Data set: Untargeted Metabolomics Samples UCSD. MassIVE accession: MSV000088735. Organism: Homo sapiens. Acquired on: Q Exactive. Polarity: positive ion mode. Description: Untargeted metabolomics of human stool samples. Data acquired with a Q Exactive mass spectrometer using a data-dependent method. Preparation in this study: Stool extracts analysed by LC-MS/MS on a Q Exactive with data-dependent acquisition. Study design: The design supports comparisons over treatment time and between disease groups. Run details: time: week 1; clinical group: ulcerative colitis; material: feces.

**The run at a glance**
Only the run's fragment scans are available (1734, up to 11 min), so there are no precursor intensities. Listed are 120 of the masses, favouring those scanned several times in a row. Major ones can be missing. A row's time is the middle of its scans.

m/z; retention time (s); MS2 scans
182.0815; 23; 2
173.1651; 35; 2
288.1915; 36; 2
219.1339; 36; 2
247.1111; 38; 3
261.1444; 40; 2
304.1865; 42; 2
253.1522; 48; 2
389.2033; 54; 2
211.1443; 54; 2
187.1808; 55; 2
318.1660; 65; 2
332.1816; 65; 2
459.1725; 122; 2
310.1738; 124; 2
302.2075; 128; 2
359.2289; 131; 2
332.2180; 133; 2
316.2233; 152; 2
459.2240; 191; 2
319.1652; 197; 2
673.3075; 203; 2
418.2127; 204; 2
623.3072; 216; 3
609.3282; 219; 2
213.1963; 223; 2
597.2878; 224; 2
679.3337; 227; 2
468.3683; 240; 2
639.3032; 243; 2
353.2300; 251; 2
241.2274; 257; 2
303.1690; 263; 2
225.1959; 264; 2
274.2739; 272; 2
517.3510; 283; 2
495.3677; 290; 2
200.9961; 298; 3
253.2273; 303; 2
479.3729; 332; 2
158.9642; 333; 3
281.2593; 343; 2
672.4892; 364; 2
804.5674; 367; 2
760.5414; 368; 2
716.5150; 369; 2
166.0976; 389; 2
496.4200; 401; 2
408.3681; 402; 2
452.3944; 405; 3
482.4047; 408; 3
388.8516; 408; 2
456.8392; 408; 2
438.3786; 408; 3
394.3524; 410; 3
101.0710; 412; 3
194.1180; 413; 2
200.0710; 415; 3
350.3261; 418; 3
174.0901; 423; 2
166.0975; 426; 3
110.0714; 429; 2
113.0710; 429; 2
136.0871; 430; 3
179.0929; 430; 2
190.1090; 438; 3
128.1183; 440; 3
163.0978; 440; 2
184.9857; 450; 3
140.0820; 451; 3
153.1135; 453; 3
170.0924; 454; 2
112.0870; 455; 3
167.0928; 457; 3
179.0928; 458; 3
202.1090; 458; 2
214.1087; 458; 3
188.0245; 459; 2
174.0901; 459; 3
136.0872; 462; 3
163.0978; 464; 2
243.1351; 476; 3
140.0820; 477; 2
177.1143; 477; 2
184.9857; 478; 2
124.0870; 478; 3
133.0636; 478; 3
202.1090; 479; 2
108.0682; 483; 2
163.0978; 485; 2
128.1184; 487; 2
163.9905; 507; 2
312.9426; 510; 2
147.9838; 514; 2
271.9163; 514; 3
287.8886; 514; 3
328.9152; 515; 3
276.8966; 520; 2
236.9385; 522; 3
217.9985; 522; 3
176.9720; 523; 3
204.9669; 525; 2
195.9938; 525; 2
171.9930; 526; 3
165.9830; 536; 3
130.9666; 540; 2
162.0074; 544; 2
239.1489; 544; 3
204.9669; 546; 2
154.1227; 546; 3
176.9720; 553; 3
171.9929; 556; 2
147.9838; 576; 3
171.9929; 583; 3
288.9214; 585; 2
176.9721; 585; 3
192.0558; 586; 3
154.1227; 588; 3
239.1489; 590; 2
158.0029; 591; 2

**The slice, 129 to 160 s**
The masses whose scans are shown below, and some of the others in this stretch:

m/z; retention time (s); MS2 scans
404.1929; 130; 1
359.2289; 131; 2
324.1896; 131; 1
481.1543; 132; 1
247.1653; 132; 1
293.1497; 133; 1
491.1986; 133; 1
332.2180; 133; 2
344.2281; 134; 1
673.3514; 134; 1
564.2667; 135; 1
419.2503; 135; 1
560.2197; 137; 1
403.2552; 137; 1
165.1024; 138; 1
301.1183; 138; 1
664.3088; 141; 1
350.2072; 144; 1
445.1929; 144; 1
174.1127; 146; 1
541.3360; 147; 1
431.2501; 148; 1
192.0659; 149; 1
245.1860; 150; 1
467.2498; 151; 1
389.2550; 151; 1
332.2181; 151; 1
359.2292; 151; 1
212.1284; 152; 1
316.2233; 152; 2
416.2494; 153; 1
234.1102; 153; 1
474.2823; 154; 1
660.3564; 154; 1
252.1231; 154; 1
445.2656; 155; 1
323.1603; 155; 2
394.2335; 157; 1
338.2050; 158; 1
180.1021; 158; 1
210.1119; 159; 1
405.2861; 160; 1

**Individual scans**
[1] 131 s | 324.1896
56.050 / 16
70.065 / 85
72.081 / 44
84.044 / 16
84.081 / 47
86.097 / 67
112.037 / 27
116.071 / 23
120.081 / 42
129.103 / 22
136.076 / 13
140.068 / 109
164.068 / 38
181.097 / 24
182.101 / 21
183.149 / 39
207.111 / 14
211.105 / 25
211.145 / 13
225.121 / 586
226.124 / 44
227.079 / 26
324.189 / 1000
Likely formula C14H27N3O4 ([M+Na]+, ion C14H27N3NaO4+).
Fragment ions: 70.065: C4H8N+; 72.081: C4H10N+; 84.081: C5H10N+; 86.097: C5H12N+; 112.037: C3H7NNaO2+; 120.081: C8H10N+; 140.068: C5H11NNaO2+; 164.068: C7H11NNaO2+; 181.097: C9H13N2O2+; 183.149: C10H19N2O+; 211.105: C8H16N2NaO3+; 225.121: C9H18N2NaO3+ loss of C5H9NO; 324.189: C14H27N3NaO4+ (precursor)
Possible structures for C14H27N3O4 [M+Na]+ (probability): 0.08 Leu-Ala-Val, CC(C)CC(N)C(=O)NC(C)C(=O)NC(C(=O)O)C(C)C; 0.07 Ile-Ala-Val, CCC(C)C(N)C(=O)NC(C)C(=O)NC(C(=O)O)C(C)C; 0.06 Ala-Leu-Val, CC(C)CC(NC(=O)C(C)N)C(=O)NC(C(=O)O)C(C)C; 0.05 Ala-Ile-Val, CCC(C)C(NC(=O)C(C)N)C(=O)NC(C(=O)O)C(C)C; 0.74 not listed

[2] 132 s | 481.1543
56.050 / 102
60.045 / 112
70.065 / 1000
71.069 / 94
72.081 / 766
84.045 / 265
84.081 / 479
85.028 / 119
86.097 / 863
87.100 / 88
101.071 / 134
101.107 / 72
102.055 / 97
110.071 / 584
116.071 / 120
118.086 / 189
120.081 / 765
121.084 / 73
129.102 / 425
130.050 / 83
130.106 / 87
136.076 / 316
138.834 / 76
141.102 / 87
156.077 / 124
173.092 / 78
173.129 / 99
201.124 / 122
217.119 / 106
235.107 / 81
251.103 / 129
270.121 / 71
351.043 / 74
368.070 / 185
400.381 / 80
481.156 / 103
Ion formula probably C18H26N4NaO10+. Another ion of the same compound would help confirm this.
Fragment ions: 56.050: C3H6N+; 60.045: C2H6NO+; 70.065: C4H8N+; 72.081: C4H10N+; 84.045: C4H6NO+; 84.081: C5H10N+; 85.028: C4H5O2+; 86.097: C5H12N+; 101.071: C4H9N2O+; 101.107: C5H13N2+; 102.055: C4H8NO2+; 110.071: C5H8N3+; 116.071: C5H10NO2+; 118.086: C5H12NO2+; 120.081: C8H10N+; 129.102: C6H13N2O+; 130.050: C5H8NO3+; 136.076: C8H10NO+; 141.102: C7H13N2O+; 156.077: C6H10N3O2+; 173.092: C7H13N2O3+; 173.129: C8H17N2O2+; 201.124: C9H17N2O3+; 217.119: C9H17N2O4+; 251.103: C12H15N2O4+; 270.121: C13H17N3NaO2+; 351.043: C12H12N2NaO9+; 368.070: C12H15N3NaO9+; 481.156: C18H26N4NaO10+ (precursor)

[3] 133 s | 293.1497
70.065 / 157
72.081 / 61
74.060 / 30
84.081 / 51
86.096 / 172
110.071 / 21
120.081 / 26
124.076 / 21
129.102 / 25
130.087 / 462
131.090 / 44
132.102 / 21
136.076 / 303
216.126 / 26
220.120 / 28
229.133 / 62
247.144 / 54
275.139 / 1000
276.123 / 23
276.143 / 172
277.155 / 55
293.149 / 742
Likely formula C15H20N2O4 ([M+H]+, ion C15H21N2O4+).
Fragment ions: 70.065: C4H8N+; 72.081: C4H10N+; 84.081: C5H10N+; 86.096: C5H12N+; 130.087: C6H12NO2+; 136.076: C8H10NO+; 229.133: C14H17N2O+ loss of CH2O2 + H2O; 247.144: C14H19N2O2+ loss of CH2O2; 275.139: C15H19N2O3+ loss of H2O; 293.149: C15H21N2O4+ (precursor)

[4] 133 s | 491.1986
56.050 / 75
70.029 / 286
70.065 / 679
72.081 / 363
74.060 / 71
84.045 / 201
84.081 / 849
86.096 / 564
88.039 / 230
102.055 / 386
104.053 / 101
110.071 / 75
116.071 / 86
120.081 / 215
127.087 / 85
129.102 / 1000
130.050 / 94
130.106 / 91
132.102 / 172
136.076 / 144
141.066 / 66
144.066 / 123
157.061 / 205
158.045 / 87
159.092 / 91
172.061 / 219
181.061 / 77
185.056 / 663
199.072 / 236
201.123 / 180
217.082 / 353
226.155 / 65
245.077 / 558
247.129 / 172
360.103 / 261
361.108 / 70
Likely formula C19H30N4O11 ([M+H]+, ion C19H31N4O11+). Class: Polypeptides.
Fragment ions: 56.050: C3H6N+; 70.029: C3H4NO+; 70.065: C4H8N+; 72.081: C4H10N+; 74.060: C3H8NO+; 84.045: C4H6NO+; 84.081: C5H10N+; 86.096: C5H12N+; 88.039: C3H6NO2+; 102.055: C4H8NO2+; 110.071: C5H8N3+; 116.071: C5H10NO2+; 120.081: C8H10N+; 127.087: C6H11N2O+; 129.102: C6H13N2O+; 130.050: C5H8NO3+; 132.102: C6H14NO2+; 136.076: C8H10NO+; 141.066: C6H9N2O2+; 144.066: C6H10NO3+; 157.061: C6H9N2O3+; 158.045: C6H8NO4+; 159.092: C10H11N2+; 172.061: C7H10NO4+; 181.061: C8H9N2O3+; 185.056: C7H9N2O4+; 199.072: C8H11N2O4+; 201.123: C9H17N2O3+; 217.082: C8H13N2O5+; 226.155: C11H20N3O2+; 245.077: C9H13N2O6+; 247.129: C10H19N2O5+; 360.103: C13H18N3O9+

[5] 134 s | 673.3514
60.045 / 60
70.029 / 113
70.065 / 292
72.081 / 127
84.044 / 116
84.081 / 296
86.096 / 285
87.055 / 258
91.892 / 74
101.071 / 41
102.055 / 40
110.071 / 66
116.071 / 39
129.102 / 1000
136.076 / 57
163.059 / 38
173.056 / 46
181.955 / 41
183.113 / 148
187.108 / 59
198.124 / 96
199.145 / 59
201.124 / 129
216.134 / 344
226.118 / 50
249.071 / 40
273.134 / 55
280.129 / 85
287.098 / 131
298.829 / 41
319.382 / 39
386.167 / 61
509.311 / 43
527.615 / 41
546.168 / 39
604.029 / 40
Ion formula probably C28H49N8O11+.
Fragment ions: 60.045: C2H6NO+; 70.029: C3H4NO+; 70.065: C4H8N+; 72.081: C4H10N+; 84.044: C4H6NO+; 84.081: C5H10N+; 86.096: C5H12N+; 87.055: C3H7N2O+; 101.071: C4H9N2O+; 102.055: C4H8NO2+; 110.071: C5H8N3+; 129.102: C6H13N2O+; 136.076: C8H10NO+; 173.056: C6H9N2O4+; 183.113: C9H15N2O2+; 187.108: C8H15N2O3+; 198.124: C9H16N3O2+; 199.145: C10H19N2O2+; 201.124: C9H17N2O3+; 216.134: C9H18N3O3+; 226.118: C10H16N3O3+; 280.129: C13H18N3O4+

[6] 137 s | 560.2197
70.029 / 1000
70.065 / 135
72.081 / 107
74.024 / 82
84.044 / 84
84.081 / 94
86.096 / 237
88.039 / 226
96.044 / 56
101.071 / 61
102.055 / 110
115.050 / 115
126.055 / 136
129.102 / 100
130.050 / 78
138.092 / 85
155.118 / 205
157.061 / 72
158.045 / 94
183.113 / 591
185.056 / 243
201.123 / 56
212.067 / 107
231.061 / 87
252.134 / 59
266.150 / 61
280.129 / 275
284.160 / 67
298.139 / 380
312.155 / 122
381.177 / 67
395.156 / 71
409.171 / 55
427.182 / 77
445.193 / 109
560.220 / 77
Formula candidates: C22H34N5O12+, score 0.63. If right, neutral C22H33N5O12, [M+H]+. If C22H34N5O12+: fragment formulas: 445.193 C18H29N4O9+, 312.155 C14H22N3O5+, 298.139 C13H20N3O5+, 284.160 C13H22N3O4+, 280.129 C13H18N3O4+, 266.150 C13H20N3O3+, 252.134 C12H18N3O3+, 231.061 C8H11N2O6+, 212.067 C8H10N3O4+, 201.123 C9H17N2O3+, 185.056 C7H9N2O4+, 183.113 C9H15N2O2+, 158.045 C6H8NO4+, 157.061 C6H9N2O3+, 155.118 C8H15N2O+, 138.092 C8H12NO+, 130.050 C5H8NO3+, 129.102 C6H13N2O+, 126.055 C6H8NO2+, 115.050 C4H7N2O2+, 102.055 C4H8NO2+, 101.071 C4H9N2O+, 96.044 C5H6NO+, 88.039 C3H6NO2+, 86.096 C5H12N+, 84.081 C5H10N+, 84.044 C4H6NO+, 74.024 C2H4NO2+, 72.081 C4H10N+, 70.065 C4H8N+, 70.029 C3H4NO+. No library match.

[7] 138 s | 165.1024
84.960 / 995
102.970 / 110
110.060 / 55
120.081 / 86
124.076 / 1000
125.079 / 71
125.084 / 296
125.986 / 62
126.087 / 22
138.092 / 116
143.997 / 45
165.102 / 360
Ion formula probably C9H13N2O+.
Fragment ions: 110.060: C6H8NO+ loss of C3H5N; 120.081: C8H10N+ loss of CH3NO; 124.076: C7H10NO+ loss of C2H3N; 138.092: C8H12NO+ loss of HCN; 165.102: C9H13N2O+ (precursor)

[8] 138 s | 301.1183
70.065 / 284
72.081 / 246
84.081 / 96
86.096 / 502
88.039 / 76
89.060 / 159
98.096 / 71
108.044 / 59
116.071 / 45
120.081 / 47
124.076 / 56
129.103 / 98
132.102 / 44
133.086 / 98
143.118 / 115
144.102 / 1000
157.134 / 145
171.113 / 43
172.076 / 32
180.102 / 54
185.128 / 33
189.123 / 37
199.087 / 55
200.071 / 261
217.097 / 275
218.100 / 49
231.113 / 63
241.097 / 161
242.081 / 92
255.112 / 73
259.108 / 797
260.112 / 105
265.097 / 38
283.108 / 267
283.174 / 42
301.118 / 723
Likely formula C16H16N2O4 ([M+H]+, ion C16H17N2O4+). Class: Benzene and substituted derivatives.
Fragment ions: 70.065: C4H8N+; 72.081: C4H10N+; 84.081: C5H10N+; 88.039: C3H6NO2+; 98.096: C6H12N+; 108.044: C6H6NO+; 116.071: C5H10NO2+; 120.081: C8H10N+; 124.076: C7H10NO+; 180.102: C10H14NO2+; 199.087: C12H11N2O+; 200.071: C12H10NO2+; 217.097: C12H13N2O2+ loss of C4H4O2; 231.113: C13H15N2O2+ loss of C3H2O2; 241.097: C14H13N2O2+ loss of C2H4O2; 242.081: C14H12NO3+ loss of C2H5NO; 259.108: C14H15N2O3+ loss of C2H2O; 283.108: C16H15N2O3+ loss of H2O; 301.118: C16H17N2O4+ (precursor)
Possible structures for C16H16N2O4 [M+H]+ (probability): 0.27 CC(=O)Nc1ccc(O)c(-c2cc(NC(C)=O)ccc2O)c1; 0.15 CC(=O)Nc1cc(-c2ccc(O)c(NC(C)=O)c2)ccc1O; 0.05 CC(=O)c1ccc(O)c(-c2cc(C(C)=O)c(N)c(N)c2O)c1; 0.53 not listed

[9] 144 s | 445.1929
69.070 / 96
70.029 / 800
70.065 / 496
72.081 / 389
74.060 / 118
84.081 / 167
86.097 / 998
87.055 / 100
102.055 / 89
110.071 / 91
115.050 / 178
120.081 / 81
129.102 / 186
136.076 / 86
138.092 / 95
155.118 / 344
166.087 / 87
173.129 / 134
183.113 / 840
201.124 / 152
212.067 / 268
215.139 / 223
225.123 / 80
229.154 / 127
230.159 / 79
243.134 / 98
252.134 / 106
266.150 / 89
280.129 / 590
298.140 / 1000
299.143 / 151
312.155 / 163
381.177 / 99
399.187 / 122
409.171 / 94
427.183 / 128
Ion formula probably C18H29N4O9+.
Fragment ions: 69.070: C5H9+; 70.029: C3H4NO+; 70.065: C4H8N+; 72.081: C4H10N+; 74.060: C3H8NO+; 84.081: C5H10N+; 86.097: C5H12N+; 87.055: C3H7N2O+; 102.055: C4H8NO2+; 110.071: C5H8N3+; 115.050: C4H7N2O2+; 120.081: C8H10N+; 129.102: C6H13N2O+; 136.076: C8H10NO+; 138.092: C8H12NO+; 155.118: C8H15N2O+; 166.087: C9H12NO2+; 173.129: C8H17N2O2+; 183.113: C9H15N2O2+; 201.124: C9H17N2O3+; 212.067: C8H10N3O4+; 215.139: C10H19N2O3+; 225.123: C11H17N2O3+; 229.154: C11H21N2O3+; 243.134: C11H19N2O4+; 252.134: C12H18N3O3+; 266.150: C13H20N3O3+; 280.129: C13H18N3O4+; 298.140: C13H20N3O5+; 312.155: C14H22N3O5+; 381.177: C17H25N4O6+ loss of CH2O2 + H2O; 399.187: C17H27N4O7+ loss of CH2O2; 409.171: C18H25N4O7+ loss of 2 H2O; 427.183: C18H27N4O8+ loss of H2O

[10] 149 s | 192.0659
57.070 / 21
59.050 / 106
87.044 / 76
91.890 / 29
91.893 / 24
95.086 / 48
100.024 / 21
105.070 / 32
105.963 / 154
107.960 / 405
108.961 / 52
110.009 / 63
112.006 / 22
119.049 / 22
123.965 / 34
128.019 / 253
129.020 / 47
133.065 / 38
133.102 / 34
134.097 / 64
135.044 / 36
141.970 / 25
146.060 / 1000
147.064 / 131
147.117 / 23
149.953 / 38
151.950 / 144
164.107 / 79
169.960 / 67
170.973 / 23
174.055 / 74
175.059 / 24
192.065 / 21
Likely formula C10H9NO3 ([M+H]+, ion C10H10NO3+).

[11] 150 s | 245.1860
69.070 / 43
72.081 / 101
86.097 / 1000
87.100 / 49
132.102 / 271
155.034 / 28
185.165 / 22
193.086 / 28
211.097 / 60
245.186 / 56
[M+H]+, C12H24N2O3, CCC(C)C(NC(=O)C(N)CC(C)C)C(=O)O, H-Leu-Ile-OH [level 2] A positional isomer or stereoisomer could give the same spectrum. Compound class: Carboxylic acids and derivatives.
Fragment ions: 69.070: C5H9+; 72.081: C4H10N+; 86.097: C5H12N+; 132.102: C6H14NO2+; 185.165: C10H21N2O+ loss of C2H4O2; 245.186: C12H25N2O3+ (precursor)

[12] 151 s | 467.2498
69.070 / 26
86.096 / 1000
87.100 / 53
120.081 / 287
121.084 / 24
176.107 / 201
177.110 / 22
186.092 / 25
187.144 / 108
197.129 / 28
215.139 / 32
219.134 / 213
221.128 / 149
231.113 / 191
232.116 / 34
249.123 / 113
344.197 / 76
Likely formula C22H34N4O7 ([M+H]+, ion C22H35N4O7+). Class: Polypeptides.
Fragment ions: 86.096: C5H12N+; 120.081: C8H10N+; 176.107: C11H14NO+; 187.144: C9H19N2O2+; 219.134: C9H19N2O4+; 221.128: C12H17N2O2+; 231.113: C13H15N2O2+; 249.123: C13H17N2O3+; 344.197: C19H26N3O3+
Possible structures for C22H34N4O7 [M+H]+ (probability): 0.15 CCC(C)C(NC(=O)C(NC(=O)C(N)Cc1ccccc1)C(C)O)C(=O)NC(CO)C(=O)O (in silico); 0.85 not listed

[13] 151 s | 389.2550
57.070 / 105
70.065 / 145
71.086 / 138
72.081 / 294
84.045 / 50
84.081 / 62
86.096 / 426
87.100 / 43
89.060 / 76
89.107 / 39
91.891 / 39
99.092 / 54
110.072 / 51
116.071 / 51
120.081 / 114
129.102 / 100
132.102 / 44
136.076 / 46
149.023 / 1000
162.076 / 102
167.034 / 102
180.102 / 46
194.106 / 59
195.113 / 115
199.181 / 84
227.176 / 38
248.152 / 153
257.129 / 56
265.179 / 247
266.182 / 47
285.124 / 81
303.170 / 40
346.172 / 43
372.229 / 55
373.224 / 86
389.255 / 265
Best formula C21H32N4O3 as [M+H]+; not identified further.
Fragment ions: 57.070: C4H9+; 70.065: C4H8N+; 71.086: C5H11+; 72.081: C4H10N+; 84.045: C4H6NO+; 84.081: C5H10N+; 86.096: C5H12N+; 99.092: C5H11N2+; 110.072: C5H8N3+; 116.071: C5H10NO2+; 120.081: C8H10N+; 129.102: C6H13N2O+; 132.102: C6H14NO2+; 136.076: C8H10NO+; 149.023: C8H5O3+; 180.102: C10H14NO2+; 195.113: C10H15N2O2+; 199.181: C11H23N2O+; 248.152: C14H20N2O2+•; 257.129: C15H17N2O2+; 265.179: C14H23N3O2+•; 372.229: C21H30N3O3+ loss of NH3; 373.224: C20H29N4O3+ loss of CH4; 389.255: C21H33N4O3+ (precursor)

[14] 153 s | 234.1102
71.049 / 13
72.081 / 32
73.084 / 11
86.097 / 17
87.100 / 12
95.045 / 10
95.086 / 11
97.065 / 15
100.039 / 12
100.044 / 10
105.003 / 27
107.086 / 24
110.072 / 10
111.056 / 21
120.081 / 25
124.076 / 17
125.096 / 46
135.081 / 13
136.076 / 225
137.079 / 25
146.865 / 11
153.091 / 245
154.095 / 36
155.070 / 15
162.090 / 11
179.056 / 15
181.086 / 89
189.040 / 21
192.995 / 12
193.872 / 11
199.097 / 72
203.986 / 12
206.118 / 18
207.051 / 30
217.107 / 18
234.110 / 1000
Ion formula probably C11H17NNaO3+.
Fragment ions: 71.049: C4H7O+; 72.081: C4H10N+; 86.097: C5H12N+; 95.086: C7H11+; 97.065: C6H9O+; 100.039: C4H6NO2+; 107.086: C8H11+; 120.081: C8H10N+; 124.076: C7H10NO+; 125.096: C8H13O+; 135.081: C9H11O+ loss of C2H6NNaO2; 136.076: C8H10NO+ loss of C3H7NaO2; 153.091: C9H13O2+ loss of C2H4NNaO; 155.070: C8H11O3+ loss of C3H6NNa; 162.090: C8H13NNaO+ loss of C3H4O2; 181.086: C10H13O3+ loss of CH4NNa; 234.110: C11H17NNaO3+ (precursor)

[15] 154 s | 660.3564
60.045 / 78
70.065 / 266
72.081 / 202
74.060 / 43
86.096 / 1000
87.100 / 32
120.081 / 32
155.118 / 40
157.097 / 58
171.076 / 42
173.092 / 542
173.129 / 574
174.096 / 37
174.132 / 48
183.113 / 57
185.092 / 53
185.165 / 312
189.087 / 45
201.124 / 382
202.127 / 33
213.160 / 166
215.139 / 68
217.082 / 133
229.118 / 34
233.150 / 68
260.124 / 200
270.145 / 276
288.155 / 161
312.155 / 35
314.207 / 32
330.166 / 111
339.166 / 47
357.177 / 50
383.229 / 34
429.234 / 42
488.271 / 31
Likely formula C28H49N7O11 ([M+H]+, ion C28H50N7O11+). Class: Polypeptides.
Fragment ions: 60.045: C2H6NO+; 70.065: C4H8N+; 72.081: C4H10N+; 74.060: C3H8NO+; 86.096: C5H12N+; 157.097: C7H13N2O2+; 171.076: C7H11N2O3+; 173.092: C7H13N2O3+; 173.129: C8H17N2O2+; 183.113: C9H15N2O2+; 185.092: C8H13N2O3+; 185.165: C10H21N2O+; 189.087: C7H13N2O4+; 201.124: C9H17N2O3+; 213.160: C11H21N2O2+; 215.139: C10H19N2O3+; 217.082: C8H13N2O5+; 233.150: C10H21N2O4+; 260.124: C10H18N3O5+; 270.145: C12H20N3O4+; 288.155: C12H22N3O5+; 330.166: C14H24N3O6+
Possible structures for C28H49N7O11 [M+H]+ (probability): 0.47 CC(C)CC(NC(=O)C(N)CO)C(=O)NC(CO)C(=O)NC(CC(C)C)C(=O)NC(CO)C(=O)N1CCCC1C(=O)NCC(=O)O; 0.53 not listed

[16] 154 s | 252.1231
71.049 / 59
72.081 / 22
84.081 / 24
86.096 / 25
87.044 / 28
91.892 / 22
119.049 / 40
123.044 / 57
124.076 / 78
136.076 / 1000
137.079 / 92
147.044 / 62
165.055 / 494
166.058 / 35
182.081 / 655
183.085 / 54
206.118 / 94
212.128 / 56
C13H17NO4, seen as [M+H]+. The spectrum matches Tyr-C4:0, CCCC(=O)NC(Cc1ccc(O)cc1)C(=O)O (MSI level 2).
Fragment ions: 71.049: C4H7O+ from *C(=O)CCC; 87.044: C4H7O2+; 119.049: C8H7O+; 123.044: C7H7O2+; 136.076: C8H10NO+ tyrosine immonium; 147.044: C9H7O2+; 165.055: C9H9O3+ from *C(Cc1ccc(O)cc1)C(=O)O; 182.081: C9H12NO3+ from *NC(Cc1ccc(O)cc1)C(=O)O; 206.118: C12H16NO2+ loss of CH2O2

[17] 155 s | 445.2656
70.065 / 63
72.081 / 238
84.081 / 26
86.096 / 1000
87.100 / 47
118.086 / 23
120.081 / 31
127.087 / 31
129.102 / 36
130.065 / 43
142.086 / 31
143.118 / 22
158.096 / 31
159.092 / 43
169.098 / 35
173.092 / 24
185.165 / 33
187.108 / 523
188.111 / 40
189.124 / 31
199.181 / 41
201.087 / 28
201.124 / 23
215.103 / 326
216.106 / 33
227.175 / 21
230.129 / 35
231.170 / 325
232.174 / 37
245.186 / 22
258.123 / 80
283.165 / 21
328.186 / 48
Likely formula C20H36N4O7 ([M+H]+, ion C20H37N4O7+). Class: Polypeptides.
Fragment ions: 70.065: C4H8N+; 72.081: C4H10N+; 86.096: C5H12N+; 130.065: C9H8N+; 159.092: C10H11N2+; 187.108: C8H15N2O3+; 199.181: C11H23N2O+; 215.103: C9H15N2O4+; 231.170: C11H23N2O3+; 328.186: C15H26N3O5+
Possible structures for C20H36N4O7 [M+H]+ (probability): 0.16 CC(C)CC(NC(=O)C(NC(=O)C(N)CC(=O)O)C(C)C)C(=O)NC(C(=O)O)C(C)C (in silico); 0.03 CCC(C)C(NC(=O)C(NC(=O)C(N)CC(=O)O)C(C)C)C(=O)NC(C(=O)O)C(C)C (in silico); 0.81 not listed

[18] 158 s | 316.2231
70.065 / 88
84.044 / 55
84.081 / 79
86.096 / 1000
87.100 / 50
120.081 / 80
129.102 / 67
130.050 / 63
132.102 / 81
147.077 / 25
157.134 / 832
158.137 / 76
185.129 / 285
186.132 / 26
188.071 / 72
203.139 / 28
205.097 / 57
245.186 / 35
Likely formula C15H29N3O4 ([M+H]+, ion C15H30N3O4+).
Fragment ions: 70.065: C4H8N+; 84.044: C4H6NO+; 84.081: C5H10N+; 86.096: C5H12N+; 120.081: C8H10N+; 129.102: C6H13N2O+; 130.050: C5H8NO3+; 132.102: C6H14NO2+; 157.134: C8H17N2O+; 185.129: C9H17N2O2+
Possible structures for C15H29N3O4 [M+H]+ (probability): 0.08 Ala-Ile-Ile, CCC(C)C(NC(=O)C(NC(=O)C(C)N)C(C)CC)C(=O)O; 0.06 Ala-Ile-Leu, CCC(C)C(NC(=O)C(C)N)C(=O)NC(CC(C)C)C(=O)O; 0.05 Ala-Leu-Ile, CCC(C)C(NC(=O)C(CC(C)C)NC(=O)C(C)N)C(=O)O; 0.03 Ala-Leu-Leu, CC(C)CC(NC(=O)C(CC(C)C)NC(=O)C(C)N)C(=O)O; 0.78 not listed

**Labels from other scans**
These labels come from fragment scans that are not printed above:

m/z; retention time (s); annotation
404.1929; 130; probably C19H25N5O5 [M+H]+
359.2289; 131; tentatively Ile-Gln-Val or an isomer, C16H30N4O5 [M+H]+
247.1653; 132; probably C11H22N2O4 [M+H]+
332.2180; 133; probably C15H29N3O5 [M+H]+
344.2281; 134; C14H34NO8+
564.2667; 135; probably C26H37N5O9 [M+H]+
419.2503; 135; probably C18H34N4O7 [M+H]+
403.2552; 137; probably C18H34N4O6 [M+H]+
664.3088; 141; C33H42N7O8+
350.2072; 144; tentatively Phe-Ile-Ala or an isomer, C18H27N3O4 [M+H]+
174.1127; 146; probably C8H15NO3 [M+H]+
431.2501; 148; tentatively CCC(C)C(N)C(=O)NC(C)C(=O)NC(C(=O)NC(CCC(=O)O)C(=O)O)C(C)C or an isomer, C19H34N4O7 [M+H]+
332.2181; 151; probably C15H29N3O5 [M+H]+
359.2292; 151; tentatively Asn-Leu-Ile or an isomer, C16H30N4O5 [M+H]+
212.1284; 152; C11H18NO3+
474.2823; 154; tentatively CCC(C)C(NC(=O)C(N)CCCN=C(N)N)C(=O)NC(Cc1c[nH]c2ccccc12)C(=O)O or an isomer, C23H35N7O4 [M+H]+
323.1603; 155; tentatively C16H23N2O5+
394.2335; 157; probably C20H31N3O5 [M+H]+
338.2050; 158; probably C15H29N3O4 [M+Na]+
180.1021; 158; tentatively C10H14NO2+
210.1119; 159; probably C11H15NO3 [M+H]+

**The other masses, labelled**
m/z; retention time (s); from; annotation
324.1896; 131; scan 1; probably C14H27N3O4 [M+Na]+
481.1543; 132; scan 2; tentatively C18H26N4NaO10+
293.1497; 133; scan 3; probably C15H20N2O4 [M+H]+
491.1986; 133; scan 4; probably C19H30N4O11 [M+H]+
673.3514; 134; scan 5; tentatively C28H49N8O11+
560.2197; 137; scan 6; unknown
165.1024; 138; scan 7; tentatively C9H13N2O+
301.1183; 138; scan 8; probably C16H16N2O4 [M+H]+
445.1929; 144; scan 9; tentatively C18H29N4O9+
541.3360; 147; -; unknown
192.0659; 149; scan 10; probably C10H9NO3 [M+H]+
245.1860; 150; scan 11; putatively H-Leu-Ile-OH or an isomer, C12H24N2O3 [M+H]+
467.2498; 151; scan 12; probably C22H34N4O7 [M+H]+
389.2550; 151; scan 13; probably C21H32N4O3 [M+H]+
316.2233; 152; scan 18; probably C15H29N3O4 [M+H]+
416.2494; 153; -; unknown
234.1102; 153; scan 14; tentatively C11H17NNaO3+
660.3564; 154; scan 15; probably C28H49N7O11 [M+H]+
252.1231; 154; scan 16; putatively Tyr-C4:0, C13H17NO4 [M+H]+
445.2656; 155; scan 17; probably C20H36N4O7 [M+H]+
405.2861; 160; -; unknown